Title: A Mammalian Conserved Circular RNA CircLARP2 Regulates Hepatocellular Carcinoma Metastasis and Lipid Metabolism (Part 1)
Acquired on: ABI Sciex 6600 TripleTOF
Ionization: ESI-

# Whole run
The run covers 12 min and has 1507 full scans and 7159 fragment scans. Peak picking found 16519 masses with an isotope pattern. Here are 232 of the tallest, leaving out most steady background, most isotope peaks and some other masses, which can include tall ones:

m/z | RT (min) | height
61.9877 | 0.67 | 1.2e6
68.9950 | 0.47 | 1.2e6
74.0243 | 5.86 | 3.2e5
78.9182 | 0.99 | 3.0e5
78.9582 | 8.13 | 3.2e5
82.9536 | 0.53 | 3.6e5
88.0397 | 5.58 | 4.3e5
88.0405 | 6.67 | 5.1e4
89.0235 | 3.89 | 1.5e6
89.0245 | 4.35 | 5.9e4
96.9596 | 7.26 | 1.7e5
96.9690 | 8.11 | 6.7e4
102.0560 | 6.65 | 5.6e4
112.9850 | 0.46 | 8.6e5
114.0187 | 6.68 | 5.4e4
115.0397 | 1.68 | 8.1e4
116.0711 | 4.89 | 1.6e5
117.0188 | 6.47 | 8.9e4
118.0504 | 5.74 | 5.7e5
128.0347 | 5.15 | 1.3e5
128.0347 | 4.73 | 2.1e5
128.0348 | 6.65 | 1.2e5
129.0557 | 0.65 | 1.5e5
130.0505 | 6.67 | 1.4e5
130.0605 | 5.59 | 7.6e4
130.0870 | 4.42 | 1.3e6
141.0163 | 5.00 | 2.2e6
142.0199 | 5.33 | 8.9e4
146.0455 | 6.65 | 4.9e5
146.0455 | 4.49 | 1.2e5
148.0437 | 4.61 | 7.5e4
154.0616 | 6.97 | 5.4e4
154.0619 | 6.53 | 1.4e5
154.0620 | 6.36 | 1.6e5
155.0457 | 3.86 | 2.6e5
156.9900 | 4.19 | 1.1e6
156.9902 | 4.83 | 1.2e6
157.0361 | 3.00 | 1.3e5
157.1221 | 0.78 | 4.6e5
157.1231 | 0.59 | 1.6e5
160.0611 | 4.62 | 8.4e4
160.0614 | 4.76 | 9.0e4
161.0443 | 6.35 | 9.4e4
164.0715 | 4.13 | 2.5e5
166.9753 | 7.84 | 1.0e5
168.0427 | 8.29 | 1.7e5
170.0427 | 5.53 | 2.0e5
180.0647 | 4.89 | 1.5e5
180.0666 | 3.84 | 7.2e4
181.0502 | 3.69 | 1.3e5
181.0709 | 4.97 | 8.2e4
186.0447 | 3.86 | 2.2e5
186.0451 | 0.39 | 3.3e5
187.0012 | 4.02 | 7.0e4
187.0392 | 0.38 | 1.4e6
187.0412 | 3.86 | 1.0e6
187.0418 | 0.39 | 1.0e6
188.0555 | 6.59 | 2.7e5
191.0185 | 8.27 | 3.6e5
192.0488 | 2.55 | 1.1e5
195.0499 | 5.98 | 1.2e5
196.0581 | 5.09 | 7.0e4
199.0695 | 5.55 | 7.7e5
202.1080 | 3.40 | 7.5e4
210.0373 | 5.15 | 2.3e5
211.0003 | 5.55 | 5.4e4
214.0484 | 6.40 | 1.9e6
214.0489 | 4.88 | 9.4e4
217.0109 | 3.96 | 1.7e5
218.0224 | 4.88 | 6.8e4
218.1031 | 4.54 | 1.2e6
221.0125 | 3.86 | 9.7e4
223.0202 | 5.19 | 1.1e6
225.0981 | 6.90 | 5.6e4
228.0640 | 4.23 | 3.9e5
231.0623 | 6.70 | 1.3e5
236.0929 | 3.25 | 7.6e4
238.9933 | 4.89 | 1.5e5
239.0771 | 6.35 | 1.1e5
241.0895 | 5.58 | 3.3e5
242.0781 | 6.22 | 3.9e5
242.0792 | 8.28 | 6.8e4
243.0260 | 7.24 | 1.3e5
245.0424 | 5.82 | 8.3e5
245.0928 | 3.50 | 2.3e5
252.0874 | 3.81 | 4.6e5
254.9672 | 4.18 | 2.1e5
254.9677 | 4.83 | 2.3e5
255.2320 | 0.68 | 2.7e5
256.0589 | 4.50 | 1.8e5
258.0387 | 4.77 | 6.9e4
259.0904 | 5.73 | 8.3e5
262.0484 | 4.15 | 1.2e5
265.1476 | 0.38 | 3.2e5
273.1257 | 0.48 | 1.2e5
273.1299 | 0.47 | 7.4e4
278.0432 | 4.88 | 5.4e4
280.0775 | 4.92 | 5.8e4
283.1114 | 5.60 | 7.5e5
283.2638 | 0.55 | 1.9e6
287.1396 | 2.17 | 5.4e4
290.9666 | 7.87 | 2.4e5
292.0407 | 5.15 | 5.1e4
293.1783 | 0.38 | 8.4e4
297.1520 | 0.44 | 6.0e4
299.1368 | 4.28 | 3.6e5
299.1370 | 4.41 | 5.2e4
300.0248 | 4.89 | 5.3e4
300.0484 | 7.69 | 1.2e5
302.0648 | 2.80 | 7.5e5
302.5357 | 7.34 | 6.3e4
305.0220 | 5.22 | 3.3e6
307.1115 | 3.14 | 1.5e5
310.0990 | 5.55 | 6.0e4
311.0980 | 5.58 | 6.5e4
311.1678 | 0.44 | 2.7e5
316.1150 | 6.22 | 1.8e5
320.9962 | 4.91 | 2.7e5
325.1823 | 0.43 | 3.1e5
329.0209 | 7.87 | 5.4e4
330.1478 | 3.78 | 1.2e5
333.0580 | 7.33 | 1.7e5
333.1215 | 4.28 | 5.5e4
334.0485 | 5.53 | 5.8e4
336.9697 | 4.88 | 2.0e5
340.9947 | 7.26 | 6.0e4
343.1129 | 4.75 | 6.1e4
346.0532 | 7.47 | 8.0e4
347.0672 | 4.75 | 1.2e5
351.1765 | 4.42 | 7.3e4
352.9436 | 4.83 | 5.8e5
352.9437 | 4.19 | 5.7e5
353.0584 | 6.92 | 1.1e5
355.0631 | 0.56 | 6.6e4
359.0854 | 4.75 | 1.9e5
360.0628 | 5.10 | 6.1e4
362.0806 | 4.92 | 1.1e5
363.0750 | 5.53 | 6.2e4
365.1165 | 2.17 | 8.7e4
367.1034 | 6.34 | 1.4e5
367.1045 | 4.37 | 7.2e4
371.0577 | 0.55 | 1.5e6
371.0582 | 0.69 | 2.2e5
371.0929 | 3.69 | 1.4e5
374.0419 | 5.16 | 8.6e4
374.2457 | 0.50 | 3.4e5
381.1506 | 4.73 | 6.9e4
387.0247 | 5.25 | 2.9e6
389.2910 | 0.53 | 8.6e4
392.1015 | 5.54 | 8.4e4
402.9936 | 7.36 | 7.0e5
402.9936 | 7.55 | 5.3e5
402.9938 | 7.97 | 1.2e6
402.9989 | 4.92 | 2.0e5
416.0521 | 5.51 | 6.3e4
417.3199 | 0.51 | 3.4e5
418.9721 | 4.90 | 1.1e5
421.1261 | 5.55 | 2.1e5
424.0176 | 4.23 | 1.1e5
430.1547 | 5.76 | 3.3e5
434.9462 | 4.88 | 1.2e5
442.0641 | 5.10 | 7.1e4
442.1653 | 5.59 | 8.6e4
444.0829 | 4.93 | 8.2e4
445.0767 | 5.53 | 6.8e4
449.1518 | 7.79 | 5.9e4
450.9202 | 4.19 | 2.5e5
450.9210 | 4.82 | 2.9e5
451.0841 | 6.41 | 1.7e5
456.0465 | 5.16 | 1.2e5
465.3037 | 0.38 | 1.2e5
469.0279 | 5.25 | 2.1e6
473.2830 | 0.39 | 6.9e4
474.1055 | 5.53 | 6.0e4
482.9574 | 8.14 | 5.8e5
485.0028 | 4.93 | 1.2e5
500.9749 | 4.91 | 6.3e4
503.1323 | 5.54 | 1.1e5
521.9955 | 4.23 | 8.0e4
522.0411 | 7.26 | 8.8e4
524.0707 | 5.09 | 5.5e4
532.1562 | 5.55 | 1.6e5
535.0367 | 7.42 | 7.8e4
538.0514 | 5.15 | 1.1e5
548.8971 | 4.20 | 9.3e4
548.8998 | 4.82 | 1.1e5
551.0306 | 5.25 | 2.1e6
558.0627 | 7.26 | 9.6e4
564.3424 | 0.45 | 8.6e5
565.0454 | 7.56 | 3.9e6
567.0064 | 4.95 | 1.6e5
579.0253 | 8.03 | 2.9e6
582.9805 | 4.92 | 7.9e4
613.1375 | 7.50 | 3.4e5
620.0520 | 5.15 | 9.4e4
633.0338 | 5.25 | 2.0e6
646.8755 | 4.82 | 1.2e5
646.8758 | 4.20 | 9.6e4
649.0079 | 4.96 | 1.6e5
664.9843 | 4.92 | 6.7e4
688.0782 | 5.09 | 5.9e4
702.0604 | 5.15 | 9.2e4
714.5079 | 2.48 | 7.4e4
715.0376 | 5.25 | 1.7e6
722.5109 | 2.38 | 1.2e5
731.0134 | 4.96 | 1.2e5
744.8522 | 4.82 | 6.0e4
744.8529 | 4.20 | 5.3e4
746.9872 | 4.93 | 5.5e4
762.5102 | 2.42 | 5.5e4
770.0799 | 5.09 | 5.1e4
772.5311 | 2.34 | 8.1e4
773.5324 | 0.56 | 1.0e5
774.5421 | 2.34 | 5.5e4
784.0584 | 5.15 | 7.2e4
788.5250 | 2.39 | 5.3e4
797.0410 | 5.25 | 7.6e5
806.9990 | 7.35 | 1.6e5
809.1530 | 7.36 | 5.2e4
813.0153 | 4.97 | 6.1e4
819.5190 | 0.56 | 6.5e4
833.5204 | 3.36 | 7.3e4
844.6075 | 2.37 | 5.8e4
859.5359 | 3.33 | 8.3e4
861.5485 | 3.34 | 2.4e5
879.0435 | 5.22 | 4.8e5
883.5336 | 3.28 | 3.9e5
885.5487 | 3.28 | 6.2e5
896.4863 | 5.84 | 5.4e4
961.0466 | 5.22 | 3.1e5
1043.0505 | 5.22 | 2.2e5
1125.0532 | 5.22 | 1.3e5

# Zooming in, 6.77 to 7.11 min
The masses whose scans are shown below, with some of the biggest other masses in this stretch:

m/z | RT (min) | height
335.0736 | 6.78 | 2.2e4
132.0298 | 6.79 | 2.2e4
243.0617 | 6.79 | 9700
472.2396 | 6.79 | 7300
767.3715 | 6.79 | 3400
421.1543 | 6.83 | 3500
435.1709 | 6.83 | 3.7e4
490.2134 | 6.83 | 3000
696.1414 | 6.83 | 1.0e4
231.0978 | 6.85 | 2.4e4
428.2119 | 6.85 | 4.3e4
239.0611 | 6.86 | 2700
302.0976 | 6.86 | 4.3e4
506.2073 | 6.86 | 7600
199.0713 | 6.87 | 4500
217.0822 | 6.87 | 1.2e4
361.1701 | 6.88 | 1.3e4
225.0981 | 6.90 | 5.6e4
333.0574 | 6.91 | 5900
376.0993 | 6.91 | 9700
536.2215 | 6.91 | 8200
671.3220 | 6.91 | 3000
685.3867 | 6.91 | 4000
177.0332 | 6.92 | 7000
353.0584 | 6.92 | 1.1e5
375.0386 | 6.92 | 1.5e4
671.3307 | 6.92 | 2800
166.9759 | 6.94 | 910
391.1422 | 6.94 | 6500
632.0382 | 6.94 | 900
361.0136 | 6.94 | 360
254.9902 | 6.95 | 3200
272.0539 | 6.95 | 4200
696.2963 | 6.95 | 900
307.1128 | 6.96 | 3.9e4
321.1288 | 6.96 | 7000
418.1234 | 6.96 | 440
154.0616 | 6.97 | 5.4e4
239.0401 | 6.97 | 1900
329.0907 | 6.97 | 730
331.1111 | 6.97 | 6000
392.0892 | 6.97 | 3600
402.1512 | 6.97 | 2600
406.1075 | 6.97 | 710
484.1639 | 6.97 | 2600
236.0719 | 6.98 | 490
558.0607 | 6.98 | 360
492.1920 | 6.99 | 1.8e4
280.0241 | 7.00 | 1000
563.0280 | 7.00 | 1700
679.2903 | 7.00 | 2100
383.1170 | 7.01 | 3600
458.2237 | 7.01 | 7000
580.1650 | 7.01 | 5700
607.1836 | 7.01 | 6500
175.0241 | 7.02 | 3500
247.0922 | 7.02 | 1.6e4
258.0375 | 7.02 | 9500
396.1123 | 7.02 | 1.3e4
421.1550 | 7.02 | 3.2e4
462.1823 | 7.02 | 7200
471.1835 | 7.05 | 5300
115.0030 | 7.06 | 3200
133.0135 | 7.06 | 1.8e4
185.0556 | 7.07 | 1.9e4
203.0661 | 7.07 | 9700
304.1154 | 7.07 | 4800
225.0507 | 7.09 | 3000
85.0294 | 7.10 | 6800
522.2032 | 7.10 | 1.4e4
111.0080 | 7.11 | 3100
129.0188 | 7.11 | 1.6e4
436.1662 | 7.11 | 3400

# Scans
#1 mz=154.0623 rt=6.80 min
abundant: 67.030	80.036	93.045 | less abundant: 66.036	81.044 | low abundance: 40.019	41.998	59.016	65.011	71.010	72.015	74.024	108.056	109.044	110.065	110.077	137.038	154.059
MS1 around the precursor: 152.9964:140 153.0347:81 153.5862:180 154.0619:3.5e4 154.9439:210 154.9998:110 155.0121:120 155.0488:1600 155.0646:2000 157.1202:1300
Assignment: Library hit: histidine; C6H9N3O2; [M-H]-; NC(Cc1cnc[nH]1)C(=O)O. Compound class: Organic acids and derivatives / Carboxylic acids and derivatives.
Annotated peaks:
67.030: C3H3N2-
74.024: C2H4NO2- glycinate
93.045: C5H5N2-
108.056: C5H6N3-

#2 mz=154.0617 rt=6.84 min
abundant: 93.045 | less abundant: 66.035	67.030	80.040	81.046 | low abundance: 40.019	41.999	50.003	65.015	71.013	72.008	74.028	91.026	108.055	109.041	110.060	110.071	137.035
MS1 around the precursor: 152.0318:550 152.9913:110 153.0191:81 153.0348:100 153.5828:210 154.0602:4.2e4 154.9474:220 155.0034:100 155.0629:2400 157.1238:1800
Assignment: [M-H]-, C6H9N3O2, NC(Cc1cnc[nH]1)C(=O)O, histidine [level 2]. Class: Organic acids and derivatives / Carboxylic acids and derivatives.
Annotated peaks:
65.015: C3HN2-
66.035: C4H4N-
67.030: C3H3N2-
72.008: C2H2NO2-
81.046: C4H5N2- from *Cc1cnc[nH]1
93.045: C5H5N2-
109.041: C5H5N2O-
110.071: C5H8N3-
137.035: C6H5N2O2-

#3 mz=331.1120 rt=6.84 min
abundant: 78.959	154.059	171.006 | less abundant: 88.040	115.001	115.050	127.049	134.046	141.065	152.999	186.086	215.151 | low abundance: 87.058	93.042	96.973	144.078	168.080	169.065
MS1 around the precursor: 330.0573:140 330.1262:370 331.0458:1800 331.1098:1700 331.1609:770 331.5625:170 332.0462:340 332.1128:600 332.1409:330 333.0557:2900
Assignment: Appears at about the same time as scan 1, and together they fit one molecule, C6H9N3O2, as [M-H]- there and [2M+Na-2H]- here. Going by this scan only: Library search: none. No formula scored well. Small ions: 115.050 C4H7N2O2-, 88.040 C3H6NO2-. The spectrum may be mixed.

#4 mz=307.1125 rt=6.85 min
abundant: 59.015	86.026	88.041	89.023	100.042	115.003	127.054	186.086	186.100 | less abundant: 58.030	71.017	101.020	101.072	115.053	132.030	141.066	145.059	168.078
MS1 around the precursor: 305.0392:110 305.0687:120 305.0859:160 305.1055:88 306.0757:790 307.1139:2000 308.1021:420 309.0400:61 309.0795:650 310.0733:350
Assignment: Ion C11H19N2O8-, likely [M-H]- of C11H20N2O8; structure open. A better scan would help confirm this. (p = 0.80).
Ranked candidates:
Tn Antigen, CC(=O)NC1C(OCC(N)C(=O)O)OC(CO)C(O)C1O as [M-H]- (16%)
CC(=O)NC1C(O)OC(CO)C(NC(C)=O)C1O as [M+HCOO]- (6%)
something else (78%)
Annotated peaks:
58.030: C2H4NO-
59.015: C2H3O2-
88.041: C3H6NO2-
89.023: C3H5O3-
101.072: C4H9N2O-
115.003: C4H3O4-
127.054: C10H7-
132.030: C4H6NO4-
141.066: C6H9N2O2-

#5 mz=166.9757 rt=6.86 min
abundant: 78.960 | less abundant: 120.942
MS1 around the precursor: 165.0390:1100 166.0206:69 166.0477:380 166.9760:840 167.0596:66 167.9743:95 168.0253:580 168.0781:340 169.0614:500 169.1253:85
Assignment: Ion C3H4O6P-, likely [M-H]- of C3H5O6P; structure open. (p = 0.93).
Ranked candidates for C3H5O6P [M-H]-:
Phosphoenolpyruvate, C=C(OP(=O)(O)O)C(=O)O (30%)
phosphono 2-oxopropanoate, CC(=O)C(=O)OP(=O)(O)O (5%)
phosphono prop-2-eneperoxoate, C=CC(=O)OOP(=O)(O)O (4%)
something else (61%)
Annotated peaks:
78.960: O3P-

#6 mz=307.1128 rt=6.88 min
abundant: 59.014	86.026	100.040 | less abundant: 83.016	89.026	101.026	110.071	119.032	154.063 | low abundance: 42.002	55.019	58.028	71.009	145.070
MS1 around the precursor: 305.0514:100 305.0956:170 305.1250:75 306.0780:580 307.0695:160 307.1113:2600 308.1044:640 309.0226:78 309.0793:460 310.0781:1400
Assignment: Ion C11H19N2O8-, likely [M-H]- of C11H20N2O8; structure open. A better scan would help confirm this. (p = 0.80).
Ranked candidates:
Tn Antigen, CC(=O)NC1C(OCC(N)C(=O)O)OC(CO)C(O)C1O as [M-H]- (16%)
CC(=O)NC1C(O)OC(CO)C(NC(C)=O)C1O as [M+HCOO]- (6%)
something else (78%)
Annotated peaks:
55.019: C3H3O-
59.014: C2H3O2-
100.040: C4H6NO2-

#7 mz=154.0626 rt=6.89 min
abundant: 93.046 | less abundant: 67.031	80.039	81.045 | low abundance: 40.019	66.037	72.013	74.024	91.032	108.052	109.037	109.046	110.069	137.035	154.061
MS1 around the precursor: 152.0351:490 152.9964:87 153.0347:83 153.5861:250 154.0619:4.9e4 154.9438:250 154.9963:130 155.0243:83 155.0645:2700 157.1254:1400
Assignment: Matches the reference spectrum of histidine. Formula C6H9N3O2, ion [M-H]-, structure NC(Cc1cnc[nH]1)C(=O)O.
Annotated peaks:
67.031: C3H3N2-
74.024: C2H4NO2- glycinate
81.045: C4H5N2- from *Cc1cnc[nH]1
93.046: C5H5N2-
137.035: C6H5N2O2-
154.061: precursor

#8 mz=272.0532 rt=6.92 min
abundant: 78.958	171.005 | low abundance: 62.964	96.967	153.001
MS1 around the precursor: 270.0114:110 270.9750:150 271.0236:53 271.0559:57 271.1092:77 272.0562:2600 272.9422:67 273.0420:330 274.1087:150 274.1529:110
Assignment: Ion C7H15NO8P-, likely [M-H]- of C7H16NO8P; structure open. (p = 0.99).
Annotated peaks:
78.958: O3P-
171.005: C3H8O6P-

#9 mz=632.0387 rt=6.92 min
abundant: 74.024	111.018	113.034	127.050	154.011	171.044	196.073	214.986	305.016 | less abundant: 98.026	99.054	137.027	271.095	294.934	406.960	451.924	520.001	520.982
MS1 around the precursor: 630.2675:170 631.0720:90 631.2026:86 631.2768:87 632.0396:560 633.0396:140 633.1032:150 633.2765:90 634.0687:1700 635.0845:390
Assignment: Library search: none. No formula scored well. Small ions: 113.034 C4H5N2O2-, 74.024 C2H4NO2-. Commonly read as 74.024 (glycinate), though other structures fit.

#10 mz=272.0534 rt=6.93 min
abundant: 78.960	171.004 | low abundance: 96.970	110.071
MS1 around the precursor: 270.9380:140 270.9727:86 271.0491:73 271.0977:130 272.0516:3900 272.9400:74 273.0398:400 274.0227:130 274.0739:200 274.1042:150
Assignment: Ion C7H15NO8P-, likely [M-H]- of C7H16NO8P; structure open. (p = 0.99).
Annotated peaks:
78.960: O3P-
96.970: H2O4P-

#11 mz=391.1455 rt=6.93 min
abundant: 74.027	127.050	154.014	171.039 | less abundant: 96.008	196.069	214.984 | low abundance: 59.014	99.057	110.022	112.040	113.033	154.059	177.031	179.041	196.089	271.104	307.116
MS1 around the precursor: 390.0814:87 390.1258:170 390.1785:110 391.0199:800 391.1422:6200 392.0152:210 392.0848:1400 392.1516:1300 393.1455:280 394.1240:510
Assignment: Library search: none. No formula scored well. Small ions: 154.014 C6H4NO4-, 112.040 C5H6NO2-, 99.057 C4H7N2O-, 59.014 C2H3O2-.

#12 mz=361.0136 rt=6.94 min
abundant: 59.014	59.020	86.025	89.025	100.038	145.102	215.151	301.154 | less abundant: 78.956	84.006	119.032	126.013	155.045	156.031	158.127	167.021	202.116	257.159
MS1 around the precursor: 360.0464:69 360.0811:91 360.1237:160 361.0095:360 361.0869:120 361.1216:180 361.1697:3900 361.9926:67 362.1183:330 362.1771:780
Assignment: Best ion formula, uncertain: C17H11Cl2N2O3-. Much of the strong signal is not assigned to this ion.

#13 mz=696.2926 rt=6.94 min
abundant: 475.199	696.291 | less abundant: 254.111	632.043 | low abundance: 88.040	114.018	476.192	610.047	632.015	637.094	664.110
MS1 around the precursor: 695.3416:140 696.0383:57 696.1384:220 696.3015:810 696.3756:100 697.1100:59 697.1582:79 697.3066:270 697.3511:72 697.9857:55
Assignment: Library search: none. Candidate ion formulas, none certain: C26H50NO20- 0.20. Small ions: 114.018 C4H4NO3-, 88.040 C3H6NO2-.

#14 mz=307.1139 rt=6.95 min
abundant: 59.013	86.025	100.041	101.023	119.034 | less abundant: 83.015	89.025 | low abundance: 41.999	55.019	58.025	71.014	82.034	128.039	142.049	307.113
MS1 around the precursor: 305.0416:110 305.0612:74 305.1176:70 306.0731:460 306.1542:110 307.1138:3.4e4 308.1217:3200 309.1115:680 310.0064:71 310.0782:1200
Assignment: Ion C11H19N2O8-, likely [M-H]- of C11H20N2O8; structure open. (p = 0.91). Class: Organooxygen compounds.
Ranked candidates for C11H20N2O8 [M-H]-:
Tn Antigen, CC(=O)NC1C(OCC(N)C(=O)O)OC(CO)C(O)C1O (25%)
something else (75%)
Annotated peaks:
59.013: C2H3O2-
71.014: C3H3O2-
86.025: C3H4NO2-
89.025: C3H5O3-
100.041: C4H6NO2-
101.023: C4H5O3-
119.034: C4H7O4-
307.113: precursor

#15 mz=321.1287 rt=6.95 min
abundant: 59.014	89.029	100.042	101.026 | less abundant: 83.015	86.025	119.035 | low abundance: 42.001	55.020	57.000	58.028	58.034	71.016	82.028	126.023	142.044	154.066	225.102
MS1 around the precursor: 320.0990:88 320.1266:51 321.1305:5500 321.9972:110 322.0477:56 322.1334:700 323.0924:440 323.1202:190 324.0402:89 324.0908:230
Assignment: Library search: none. No formula scored well. Small ions: 86.025 C3H4NO2-, 59.014 C2H3O2-, 55.020 C3H3O-.

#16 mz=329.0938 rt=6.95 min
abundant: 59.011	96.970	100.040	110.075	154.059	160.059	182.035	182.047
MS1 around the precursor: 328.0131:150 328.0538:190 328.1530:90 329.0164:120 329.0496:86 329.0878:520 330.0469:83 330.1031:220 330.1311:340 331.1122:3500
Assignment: Best ion formula, uncertain: C11H18N2NaO8-. This ion alone may not settle the call. (p = 0.60).
Annotated peaks:
100.040: C4H6NO2-
160.059: C4H11NNaO4-
182.047: C8H8NO4-

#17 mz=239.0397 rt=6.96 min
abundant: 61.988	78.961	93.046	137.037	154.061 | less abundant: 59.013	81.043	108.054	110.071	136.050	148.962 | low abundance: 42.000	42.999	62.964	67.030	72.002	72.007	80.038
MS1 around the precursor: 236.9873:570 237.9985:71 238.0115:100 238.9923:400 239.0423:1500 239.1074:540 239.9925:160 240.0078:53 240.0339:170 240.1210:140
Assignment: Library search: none. No formula scored well. Small ions: 67.030 C3H3N2-, 59.013 C2H3O2-.

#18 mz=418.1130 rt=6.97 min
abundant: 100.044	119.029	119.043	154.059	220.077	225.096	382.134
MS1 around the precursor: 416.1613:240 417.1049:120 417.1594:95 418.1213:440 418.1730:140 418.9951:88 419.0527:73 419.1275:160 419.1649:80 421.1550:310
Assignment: Best ion formula, uncertain: C14H25ClNO11-. A better scan would help confirm this. Much of the strong signal is not assigned to this ion.

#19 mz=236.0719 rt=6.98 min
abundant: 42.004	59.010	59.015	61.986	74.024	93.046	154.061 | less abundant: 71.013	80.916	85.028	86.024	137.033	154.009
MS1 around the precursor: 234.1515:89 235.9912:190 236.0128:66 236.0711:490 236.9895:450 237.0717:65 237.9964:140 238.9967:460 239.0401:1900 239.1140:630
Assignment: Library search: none. Candidate ion formulas, none certain: C7H14N3O4S- 0.09. Small ions: 86.024 C3H4NO2-, 74.024 C2H4NO2-, 71.013 C3H3O2-, 59.015 C2H3O2-. Commonly read as 74.024 (glycinate), though other structures fit.

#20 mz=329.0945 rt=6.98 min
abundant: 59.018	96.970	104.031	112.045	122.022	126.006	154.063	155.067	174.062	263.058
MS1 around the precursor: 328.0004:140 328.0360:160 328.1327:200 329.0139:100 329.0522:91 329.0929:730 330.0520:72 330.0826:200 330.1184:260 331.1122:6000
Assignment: Best ion formula, uncertain: C11H18N2NaO8-. This ion alone may not settle the call. Much of the strong signal is not assigned to this ion.

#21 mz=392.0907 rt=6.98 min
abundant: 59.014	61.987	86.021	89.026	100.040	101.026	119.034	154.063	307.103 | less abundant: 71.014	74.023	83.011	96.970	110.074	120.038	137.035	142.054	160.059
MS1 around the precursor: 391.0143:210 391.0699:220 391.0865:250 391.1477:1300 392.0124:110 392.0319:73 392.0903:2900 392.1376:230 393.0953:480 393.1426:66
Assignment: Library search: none. Candidate ion formulas, none certain: C15H17F3N3O4S- 0.59. If C15H17F3N3O4S-: fragment formulas: 100.040 C4H6NO2-, 86.021 CH3F3N-, 83.011 C2H2F3-, 74.023 C2H4NO2-, 71.014 C3H3O2-, 59.014 C2H3O2-.

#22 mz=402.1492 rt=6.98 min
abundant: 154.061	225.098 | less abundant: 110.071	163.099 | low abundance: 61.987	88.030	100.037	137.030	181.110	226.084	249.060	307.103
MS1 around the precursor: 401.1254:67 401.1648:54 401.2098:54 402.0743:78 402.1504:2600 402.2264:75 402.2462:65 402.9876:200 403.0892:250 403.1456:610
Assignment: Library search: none. Candidate ion formulas, none certain: C20H24N3O4S- 0.65. The first would be C20H25N3O4S as [M-H]-. If C20H24N3O4S-: fragments: 154.061 C6H8N3O2-, 110.071 C5H8N3-.

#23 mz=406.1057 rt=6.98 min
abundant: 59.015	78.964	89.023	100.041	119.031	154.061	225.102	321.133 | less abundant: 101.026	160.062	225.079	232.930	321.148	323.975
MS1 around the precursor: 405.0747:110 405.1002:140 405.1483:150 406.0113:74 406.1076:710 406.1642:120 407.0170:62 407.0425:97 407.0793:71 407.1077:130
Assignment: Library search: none. No formula scored well. Small ions: 100.041 C4H6NO2-, 89.023 C3H5O3-, 59.015 C2H3O2-. Commonly read as 89.023 (lactate), though other structures fit.

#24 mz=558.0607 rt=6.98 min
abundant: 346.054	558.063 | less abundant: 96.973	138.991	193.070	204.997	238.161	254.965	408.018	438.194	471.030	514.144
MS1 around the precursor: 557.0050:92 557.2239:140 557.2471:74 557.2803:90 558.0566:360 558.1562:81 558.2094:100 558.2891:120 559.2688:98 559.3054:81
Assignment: Likely Adenosine 5'-diphosphoribose, Nc1ncnc2c1ncn2C1OC(COP(=O)(O)OP(=O)(O)OCC2OC(O)C(O)C2O)C(O)C1O or a close isomer (C15H23N5O14P2, [M-H]-). (p = 0.75) Class: Purine nucleotides. A better scan would help confirm this. The spectrum may be mixed.
Ranked candidates for C15H23N5O14P2 [M-H]-:
Adenosine 5'-diphosphoribose, Nc1ncnc2c1ncn2C1OC(COP(=O)(O)OP(=O)(O)OCC2OC(O)C(O)C2O)C(O)C1O (20%)
ribofuranosyl-ADP, Nc1ncnc2c1ncn2C1OC(COP(=O)(O)OP(=O)(O)OC2OC(CO)C(O)C2O)C(O)C1O (3%)
1-(5-phospho-ribosyl)-5'-AMP, N=c1c2ncn(C3OC(COP(=O)(O)O)C(O)C3O)c2ncn1C1OC(COP(=O)(O)O)C(O)C1O (3%)
something else (74%)
Annotated peaks:
193.070: C7H13O6-
471.030: C12H17N4O12P2-
558.063: precursor

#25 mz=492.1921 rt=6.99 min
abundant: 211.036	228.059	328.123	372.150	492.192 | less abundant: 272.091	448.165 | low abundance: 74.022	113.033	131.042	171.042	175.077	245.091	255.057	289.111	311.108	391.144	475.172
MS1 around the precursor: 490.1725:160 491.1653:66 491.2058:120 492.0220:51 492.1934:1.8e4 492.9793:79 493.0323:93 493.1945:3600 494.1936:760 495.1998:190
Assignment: Best ion formula, uncertain: C18H30N5O11-. (p = 0.68).
Ranked candidates for C18H31N5O11 [M-H]-:
CC(=O)NC1C(NC(=O)CC(N)C(=O)NC(C(=O)NCC(=O)O)C(C)O)OC(CO)C(O)C1O (in silico) (9%)
CC(=O)NC1C(NC(=O)CC(NC(=O)C(N)C(C)O)C(=O)NCC(=O)O)OC(CO)C(O)C1O (in silico) (3%)
something else (88%)
Annotated peaks:
175.077: C11H11O2-
211.036: C8H7N2O5-
245.091: C13H13N2O3-
272.091: C15H14NO4-
289.111: C9H21O10-
311.108: C10H19N2O9-
391.144: C14H23N4O9-
448.165: C16H26N5O10-
492.192: precursor

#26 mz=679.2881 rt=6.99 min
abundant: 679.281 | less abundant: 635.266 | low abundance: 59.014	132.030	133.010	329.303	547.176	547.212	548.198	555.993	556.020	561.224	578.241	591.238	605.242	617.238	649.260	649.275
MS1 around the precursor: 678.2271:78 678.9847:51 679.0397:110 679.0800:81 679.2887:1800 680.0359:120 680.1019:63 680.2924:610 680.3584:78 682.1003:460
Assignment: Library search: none. No formula scored well. Neutral losses: CH2O to 649.275. Small ions: 59.014 C2H3O2-.

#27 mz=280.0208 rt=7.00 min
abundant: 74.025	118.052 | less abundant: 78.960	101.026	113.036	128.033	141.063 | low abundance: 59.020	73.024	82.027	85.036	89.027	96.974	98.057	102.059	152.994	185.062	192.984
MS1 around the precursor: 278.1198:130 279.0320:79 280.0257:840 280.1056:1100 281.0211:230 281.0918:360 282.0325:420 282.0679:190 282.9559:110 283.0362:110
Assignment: Tentatively glycero-3-phosphoserine, NC(COP(=O)(O)OCC(O)CO)C(=O)O (C6H14NO8P, [M+Na-2H]-). (p = 0.54). Class: Glycerophospholipids. This ion alone may not settle the call.
Annotated peaks:
74.025: C2H4NO2-
78.960: O3P-
82.027: C2H5NNaO-
113.036: C2H10O3P-
118.052: C4H8NO3-
128.033: C3H7NNaO3-

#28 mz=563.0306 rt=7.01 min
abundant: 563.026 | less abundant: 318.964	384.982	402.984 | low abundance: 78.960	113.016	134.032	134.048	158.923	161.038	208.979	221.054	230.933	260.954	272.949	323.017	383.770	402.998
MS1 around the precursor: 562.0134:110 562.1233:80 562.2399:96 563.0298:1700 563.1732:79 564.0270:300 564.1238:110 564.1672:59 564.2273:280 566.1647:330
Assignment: Best ion formula, uncertain: C15H21N2O17P2-. (p = 0.51).
Ranked candidates for C15H22N2O17P2 [M-H]-:
O=C1C(O)C(CO)OC(OP(=O)(O)OP(=O)(O)OCC2OC(n3ccc(=O)[nH]c3=O)C(O)C2O)C1O (24%)
O=CC1OC(OP(=O)(O)OP(=O)(O)OCC2OC(n3ccc(=O)[nH]c3=O)C(O)C2O)C(O)C(O)C1O (10%)
O=c1ccn(C2OC(COP(=O)(O)OP(=O)(O)OC3OC(CO)C(O)C(O)C3O)=C(O)C2O)c(=O)[nH]1 (4%)
something else (62%)
Annotated peaks:
78.960: O3P-
563.026: precursor

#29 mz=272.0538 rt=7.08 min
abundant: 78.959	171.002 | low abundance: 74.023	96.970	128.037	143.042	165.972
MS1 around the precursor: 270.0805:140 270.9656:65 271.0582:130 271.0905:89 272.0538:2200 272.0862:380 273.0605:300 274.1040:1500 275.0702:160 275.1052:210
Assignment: Composition C7H15NO8P-; not identified further. (p = 1.00).
Annotated peaks:
74.023: C2H4NO2-
78.959: O3P-
96.970: H2O4P-

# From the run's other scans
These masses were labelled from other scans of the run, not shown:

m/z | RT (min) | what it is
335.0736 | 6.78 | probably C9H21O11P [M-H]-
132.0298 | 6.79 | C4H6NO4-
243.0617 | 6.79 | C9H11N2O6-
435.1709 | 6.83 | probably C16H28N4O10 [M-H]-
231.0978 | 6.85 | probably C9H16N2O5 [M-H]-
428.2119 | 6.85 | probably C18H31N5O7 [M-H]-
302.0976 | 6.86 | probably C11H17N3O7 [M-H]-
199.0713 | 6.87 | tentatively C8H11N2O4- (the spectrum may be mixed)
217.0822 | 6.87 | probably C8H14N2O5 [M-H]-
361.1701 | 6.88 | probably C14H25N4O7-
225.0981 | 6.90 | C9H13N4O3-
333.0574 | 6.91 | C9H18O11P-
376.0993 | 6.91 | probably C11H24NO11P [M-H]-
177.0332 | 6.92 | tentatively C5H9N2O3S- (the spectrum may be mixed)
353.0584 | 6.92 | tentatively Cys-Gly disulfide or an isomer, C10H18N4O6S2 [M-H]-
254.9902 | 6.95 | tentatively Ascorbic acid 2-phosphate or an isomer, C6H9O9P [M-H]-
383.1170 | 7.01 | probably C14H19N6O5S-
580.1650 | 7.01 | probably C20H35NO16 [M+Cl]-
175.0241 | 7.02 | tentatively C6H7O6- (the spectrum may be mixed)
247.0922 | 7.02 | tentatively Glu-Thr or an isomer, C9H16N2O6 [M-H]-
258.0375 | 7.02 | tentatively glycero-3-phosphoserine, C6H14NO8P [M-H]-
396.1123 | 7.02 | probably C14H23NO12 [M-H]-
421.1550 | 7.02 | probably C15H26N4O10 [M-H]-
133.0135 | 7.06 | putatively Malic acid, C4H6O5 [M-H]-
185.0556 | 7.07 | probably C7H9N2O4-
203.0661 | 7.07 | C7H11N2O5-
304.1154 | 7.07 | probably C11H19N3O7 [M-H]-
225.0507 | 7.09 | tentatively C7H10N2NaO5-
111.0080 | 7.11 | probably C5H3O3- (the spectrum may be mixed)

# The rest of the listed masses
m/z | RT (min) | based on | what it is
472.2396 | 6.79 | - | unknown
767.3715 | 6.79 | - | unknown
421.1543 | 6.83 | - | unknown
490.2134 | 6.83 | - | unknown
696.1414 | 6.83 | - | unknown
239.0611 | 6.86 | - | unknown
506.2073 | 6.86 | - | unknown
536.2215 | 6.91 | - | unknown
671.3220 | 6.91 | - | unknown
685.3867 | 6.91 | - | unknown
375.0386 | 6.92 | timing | probably [M+Na-2H]- of the molecule that gives 353.0584 (tentatively Cys-Gly disulfide or an isomer)
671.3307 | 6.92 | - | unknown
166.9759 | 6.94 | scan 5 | probably C3H5O6P [M-H]-
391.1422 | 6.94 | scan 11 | unknown
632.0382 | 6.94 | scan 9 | unknown
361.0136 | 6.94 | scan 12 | tentatively C17H11Cl2N2O3- (the spectrum may be mixed)
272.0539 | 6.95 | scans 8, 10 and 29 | probably C7H16NO8P [M-H]-
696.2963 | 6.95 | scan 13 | unknown
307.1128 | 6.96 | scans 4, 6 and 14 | probably C11H20N2O8 [M-H]-
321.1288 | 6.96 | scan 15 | unknown
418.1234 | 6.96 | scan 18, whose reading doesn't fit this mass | unknown
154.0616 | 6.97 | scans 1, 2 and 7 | putatively histidine, C6H9N3O2 [M-H]-
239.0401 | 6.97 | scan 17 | unknown
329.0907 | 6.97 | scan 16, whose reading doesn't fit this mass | unknown
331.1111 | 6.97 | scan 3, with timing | probably [2M+Na-2H]- of the molecule that gives 154.0616 (putatively histidine)
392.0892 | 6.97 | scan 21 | unknown
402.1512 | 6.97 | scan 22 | unknown
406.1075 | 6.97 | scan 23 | unknown
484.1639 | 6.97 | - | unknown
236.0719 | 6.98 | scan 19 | unknown
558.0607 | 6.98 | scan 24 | likely Adenosine 5'-diphosphoribose or an isomer, C15H23N5O14P2 [M-H]- (the spectrum may be mixed)
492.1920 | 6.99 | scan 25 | tentatively C18H30N5O11-
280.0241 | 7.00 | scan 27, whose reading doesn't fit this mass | unknown
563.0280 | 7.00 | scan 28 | tentatively C15H21N2O17P2-
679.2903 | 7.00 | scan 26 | unknown
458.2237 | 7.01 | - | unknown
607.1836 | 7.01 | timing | probably [M+NO3]- of the molecule that gives 580.1650 (C20H35NO16)
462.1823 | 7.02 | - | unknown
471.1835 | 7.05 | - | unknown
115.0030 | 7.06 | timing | probably [M-H-H2O]- of the molecule that gives 133.0135 (putatively Malic acid)
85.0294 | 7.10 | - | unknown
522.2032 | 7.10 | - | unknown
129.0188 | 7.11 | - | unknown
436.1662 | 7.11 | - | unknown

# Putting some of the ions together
- At 6.92 min, 2 masses probably come from one molecule, tentatively Cys-Gly disulfide or an isomer (C10H18N4O6S2): 353.0584 [M-H]- and 375.0386 [M+Na-2H]-.
- At 6.97 min, 2 masses probably come from one molecule, putatively histidine (C6H9N3O2): 154.0616 [M-H]- and 331.1111 [2M+Na-2H]-.
- At 7.01 min, 2 masses probably come from one molecule, C20H35NO16: 580.1650 [M+Cl]- and 607.1836 [M+NO3]-.
- At 7.06 min, 2 masses probably come from one molecule, putatively Malic acid (C4H6O5): 133.0135 [M-H]- and 115.0030 [M-H-H2O]-.